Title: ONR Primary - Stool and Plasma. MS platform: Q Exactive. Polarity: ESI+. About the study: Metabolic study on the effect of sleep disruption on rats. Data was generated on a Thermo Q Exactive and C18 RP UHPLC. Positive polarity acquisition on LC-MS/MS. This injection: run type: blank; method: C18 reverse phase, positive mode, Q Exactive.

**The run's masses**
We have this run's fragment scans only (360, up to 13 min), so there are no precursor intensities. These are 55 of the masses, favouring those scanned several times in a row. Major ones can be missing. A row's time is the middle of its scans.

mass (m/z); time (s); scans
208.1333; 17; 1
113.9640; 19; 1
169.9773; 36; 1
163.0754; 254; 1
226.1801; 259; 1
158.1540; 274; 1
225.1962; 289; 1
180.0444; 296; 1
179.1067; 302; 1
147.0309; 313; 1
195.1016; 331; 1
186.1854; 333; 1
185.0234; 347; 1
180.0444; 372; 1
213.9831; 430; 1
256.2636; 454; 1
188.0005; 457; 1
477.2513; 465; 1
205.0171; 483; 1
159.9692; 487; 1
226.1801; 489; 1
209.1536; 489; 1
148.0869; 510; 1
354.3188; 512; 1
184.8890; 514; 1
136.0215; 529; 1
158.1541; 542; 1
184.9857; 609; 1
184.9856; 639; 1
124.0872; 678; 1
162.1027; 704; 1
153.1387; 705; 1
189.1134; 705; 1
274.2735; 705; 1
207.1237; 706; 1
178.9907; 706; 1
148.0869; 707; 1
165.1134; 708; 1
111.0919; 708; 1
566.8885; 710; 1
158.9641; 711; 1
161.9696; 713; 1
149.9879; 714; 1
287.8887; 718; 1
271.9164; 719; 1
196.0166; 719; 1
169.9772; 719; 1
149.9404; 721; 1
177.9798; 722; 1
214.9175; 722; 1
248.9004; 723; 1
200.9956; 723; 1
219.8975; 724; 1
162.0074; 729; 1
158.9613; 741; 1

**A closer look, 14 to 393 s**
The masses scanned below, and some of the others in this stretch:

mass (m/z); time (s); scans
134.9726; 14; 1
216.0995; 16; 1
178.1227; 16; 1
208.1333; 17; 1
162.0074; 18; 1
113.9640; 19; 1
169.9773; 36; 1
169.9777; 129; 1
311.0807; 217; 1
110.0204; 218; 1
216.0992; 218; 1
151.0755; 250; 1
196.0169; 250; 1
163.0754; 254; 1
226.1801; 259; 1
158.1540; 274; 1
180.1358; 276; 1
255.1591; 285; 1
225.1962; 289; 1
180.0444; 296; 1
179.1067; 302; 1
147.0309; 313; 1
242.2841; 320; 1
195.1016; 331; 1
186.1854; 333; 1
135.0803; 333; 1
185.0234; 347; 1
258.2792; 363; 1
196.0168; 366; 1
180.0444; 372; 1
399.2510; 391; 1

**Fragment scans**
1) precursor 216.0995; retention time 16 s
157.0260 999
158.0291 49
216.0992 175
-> The ion is C11H15NNaO2+.
Peak assignments: 157.0260: C8H6NaO2+ loss of C3H9N; 216.0992: C11H15NNaO2+ precursor

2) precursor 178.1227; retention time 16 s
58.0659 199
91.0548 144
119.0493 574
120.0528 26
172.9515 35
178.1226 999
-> The ion is C11H16NO+.
Candidates for C11H16NO [M]+, with the chance of each: (3-formylphenyl)methyl-trimethylazanium, C[N+](C)(C)Cc1cccc(C=O)c1 34%; (2-formylphenyl)methyl-trimethylazanium, C[N+](C)(C)Cc1ccccc1C=O 27%; trimethyl(phenacyl)azanium, C[N+](C)(C)CC(=O)c1ccccc1 16%; (4-formylphenyl)methyl-trimethylazanium, C[N+](C)(C)Cc1ccc(C=O)cc1 4%; none of these 19%
Peak assignments: 58.0659: C3H8N+ loss of C8H8O; 91.0548: C7H7+ loss of C4H9NO; 119.0493: C8H7O+ loss of C3H9N; 178.1226: C11H16NO+ precursor

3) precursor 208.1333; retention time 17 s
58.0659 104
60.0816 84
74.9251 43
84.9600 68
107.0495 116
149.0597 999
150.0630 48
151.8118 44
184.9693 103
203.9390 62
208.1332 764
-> The ion is C12H18NO2+.
Peak assignments: 58.0659: C3H8N+ loss of C9H10O2; 60.0816: C3H10N+ loss of C9H8O2; 107.0495: C7H7O+ loss of C5H11NO; 149.0597: C9H9O2+ loss of C3H9N; 208.1332: C12H18NO2+ precursor

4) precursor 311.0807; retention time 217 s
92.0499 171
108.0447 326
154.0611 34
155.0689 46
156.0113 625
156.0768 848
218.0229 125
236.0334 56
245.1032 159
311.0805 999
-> Neutral formula C12H14N4O4S ([M+H]+); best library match Sulfadimethoxine, SMILES COc1cc(NS(=O)(=O)c2ccc(N)cc2)nc(OC)n1. Alternative with the same formula: Sulfadoxine (COc1ncnc(NS(=O)(=O)c2ccc(N)cc2)c1OC).
Peak assignments: 92.0499: C6H6N+; 108.0447: C6H6NO+; 154.0611: C6H8N3O2+ loss of C6H7NO2S; 156.0113: C6H6NO2S+ loss of C6H9N3O2; 156.0768: C6H10N3O2+ loss of C6H5NO2S; 218.0229: C6H8N3O4S+ loss of C6H7N; 245.1032: C12H13N4O2+ loss of H2O2S; 311.0805: C12H15N4O4S+ precursor

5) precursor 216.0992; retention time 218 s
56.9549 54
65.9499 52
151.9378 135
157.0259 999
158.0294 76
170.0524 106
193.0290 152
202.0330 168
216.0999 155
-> The ion is C11H15NNaO2+. This ion alone may not settle the call.
Peak assignments: 157.0259: C8H6NaO2+ loss of C3H9N; 216.0999: C11H15NNaO2+ precursor

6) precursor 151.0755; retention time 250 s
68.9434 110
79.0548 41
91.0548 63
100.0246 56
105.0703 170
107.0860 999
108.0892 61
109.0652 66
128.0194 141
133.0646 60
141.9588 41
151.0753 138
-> C9H11O2+; most likely C9H10O2 as [M+H]+. No structure assigned.
Candidates for C9H10O2 [M+H]+, with the chance of each: 3,4-Dimethylbenzoic acid, Cc1ccc(C(=O)O)cc1C 22%; Hydrocinnamic acid, O=C(O)CCc1ccccc1 9%; 3,5-dimethylbenzoic acid, Cc1cc(C)cc(C(=O)O)c1 8%; 2,3-dimethylbenzoic acid, Cc1cccc(C(=O)O)c1C 7%; 2,4-dimethylbenzoic acid, Cc1ccc(C(=O)O)c(C)c1 5%; none of these 49%
Peak assignments: 79.0548: C6H7+ loss of C3H4O2; 91.0548: C7H7+ loss of C2H4O2; 105.0703: C8H9+ loss of CH2O2; 107.0860: C8H11+ loss of CO2; 109.0652: C7H9O+ loss of C2H2O; 133.0646: C9H9O+ loss of H2O; 151.0753: C9H11O2+ precursor

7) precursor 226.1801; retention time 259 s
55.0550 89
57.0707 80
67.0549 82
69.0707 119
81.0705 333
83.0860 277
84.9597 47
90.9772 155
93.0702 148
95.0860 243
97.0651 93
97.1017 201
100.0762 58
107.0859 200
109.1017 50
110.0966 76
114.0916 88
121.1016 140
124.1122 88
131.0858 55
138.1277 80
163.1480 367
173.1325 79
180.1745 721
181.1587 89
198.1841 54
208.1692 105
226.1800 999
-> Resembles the [M+H-H2O]+ spectrum of FA 13:1;O2 (m/z 227.1642); the precursor differs by +HN -O. Ion formula C13H24NO2+. Probably O replaced by NH (such as acid to amide); the site is not known. The link is tentative.
Peak assignments: 55.0550: C4H7+ loss of C9H17NO2; 57.0707: C4H9+ loss of C9H15NO2; 67.0549: C5H7+ loss of C8H17NO2; 69.0707: C5H9+ loss of C8H15NO2; 81.0705: C6H9+ loss of C7H15NO2; 83.0860: C6H11+ loss of C7H13NO2; 93.0702: C7H9+ loss of C6H15NO2; 95.0860: C7H11+ loss of C6H13NO2; 97.0651: C6H9O+ loss of C7H15NO; 97.1017: C7H13+ loss of C6H11NO2; 100.0762: C5H10NO+ loss of C8H14O; 107.0859: C8H11+ loss of C5H13NO2; 109.1017: C8H13+ loss of C5H11NO2; 110.0966: C7H12N+ loss of C6H12O2; 114.0916: C6H12NO+ loss of C7H12O; 121.1016: C9H13+ loss of C4H11NO2; 124.1122: C8H14N+ loss of C5H10O2; 138.1277: C9H16N+ loss of C4H8O2; 163.1480: C12H19+ loss of CH5NO2; 180.1745: C12H22N+ loss of CH2O2; 181.1587: C12H21O+ loss of CH3NO; 226.1800: C13H24NO2+ precursor

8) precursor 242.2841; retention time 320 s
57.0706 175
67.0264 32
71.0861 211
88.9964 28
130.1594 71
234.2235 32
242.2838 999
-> The ion is C16H36N+.
Peak assignments: 57.0706: C4H9+ loss of C12H27N; 71.0861: C5H11+ loss of C11H25N; 130.1594: C8H20N+ loss of C8H16; 242.2838: C16H36N+ precursor

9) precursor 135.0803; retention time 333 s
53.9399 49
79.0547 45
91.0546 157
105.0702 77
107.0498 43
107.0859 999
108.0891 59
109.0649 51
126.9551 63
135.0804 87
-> The ion is C9H11O+. Likely class: Benzene and substituted derivatives.
Peak assignments: 79.0547: C6H7+ loss of C3H4O; 91.0546: C7H7+ loss of C2H4O; 105.0702: C8H9+ loss of CH2O; 107.0498: C7H7O+ loss of C2H4; 107.0859: C8H11+ loss of CO; 109.0649: C7H9O+ loss of C2H2; 135.0804: C9H11O+ precursor

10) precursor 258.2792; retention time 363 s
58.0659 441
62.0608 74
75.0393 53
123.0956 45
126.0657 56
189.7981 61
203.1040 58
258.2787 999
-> The ion is C16H36NO+.
Peak assignments: 58.0659: C3H8N+; 62.0608: C2H8NO+ loss of C14H28; 258.2787: C16H36NO+ precursor

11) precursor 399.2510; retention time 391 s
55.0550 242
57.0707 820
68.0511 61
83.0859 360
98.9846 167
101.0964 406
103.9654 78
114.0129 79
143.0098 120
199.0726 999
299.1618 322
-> [M+H]+ of C18H39O7P: Tri(butoxyethyl)phosphate, CCCCOCCOP(=O)(OCCOCCCC)OCCOCCCC. Likely class: Organic phosphoric acids and derivatives.
Candidates for C18H39O7P [M+H]+, with the chance of each: Tri(butoxyethyl)phosphate, CCCCOCCOP(=O)(OCCOCCCC)OCCOCCCC 97%; none of these 3%
Peak assignments: 55.0550: C4H7+; 57.0707: C4H9+ (piece *CCCC); 83.0859: C6H11+; 98.9846: H4O4P+; 101.0964: C6H13O+ (piece *CCOCCCC); 143.0098: C2H8O5P+; 199.0726: C6H16O5P+; 299.1618: C12H28O6P+ (piece *OP(=O)(OCCOCCCC)OCCOCCCC)

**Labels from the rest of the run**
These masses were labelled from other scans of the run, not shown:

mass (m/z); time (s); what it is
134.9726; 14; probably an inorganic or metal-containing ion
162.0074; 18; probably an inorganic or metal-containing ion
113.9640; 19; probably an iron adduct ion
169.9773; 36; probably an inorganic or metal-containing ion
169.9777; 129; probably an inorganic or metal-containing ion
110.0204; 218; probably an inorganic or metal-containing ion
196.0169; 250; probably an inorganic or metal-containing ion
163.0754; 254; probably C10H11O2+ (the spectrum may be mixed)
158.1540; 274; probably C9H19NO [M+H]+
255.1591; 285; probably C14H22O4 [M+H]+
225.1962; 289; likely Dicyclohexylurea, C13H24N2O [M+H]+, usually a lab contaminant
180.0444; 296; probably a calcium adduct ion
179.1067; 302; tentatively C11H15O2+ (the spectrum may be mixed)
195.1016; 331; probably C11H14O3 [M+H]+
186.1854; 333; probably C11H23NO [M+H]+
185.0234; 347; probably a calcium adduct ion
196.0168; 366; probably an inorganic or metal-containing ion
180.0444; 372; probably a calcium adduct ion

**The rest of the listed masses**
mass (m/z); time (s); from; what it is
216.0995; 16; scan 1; C11H15NNaO2+
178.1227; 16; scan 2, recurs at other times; C11H16NO+ (perhaps background, or a peak's tail)
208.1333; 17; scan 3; C12H18NO2+
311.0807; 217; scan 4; putatively Sulfadimethoxine or an isomer, C12H14N4O4S [M+H]+, often an added standard
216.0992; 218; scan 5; probably C11H15NNaO2+
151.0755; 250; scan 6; probably C9H10O2 [M+H]+
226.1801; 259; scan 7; C13H24NO2+
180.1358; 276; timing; probably [M+Na]+ of the molecule that gives 158.1540 (C9H19NO)
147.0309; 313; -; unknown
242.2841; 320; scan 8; C16H36N+
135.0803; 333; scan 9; C9H11O+
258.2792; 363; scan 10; C16H36NO+
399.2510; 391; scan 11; Tri(butoxyethyl)phosphate, C18H39O7P [M+H]+, usually a lab contaminant

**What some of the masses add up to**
- At 274 s, 2 masses probably come from one molecule, C9H19NO: 158.1540 [M+H]+ and 180.1358 [M+Na]+.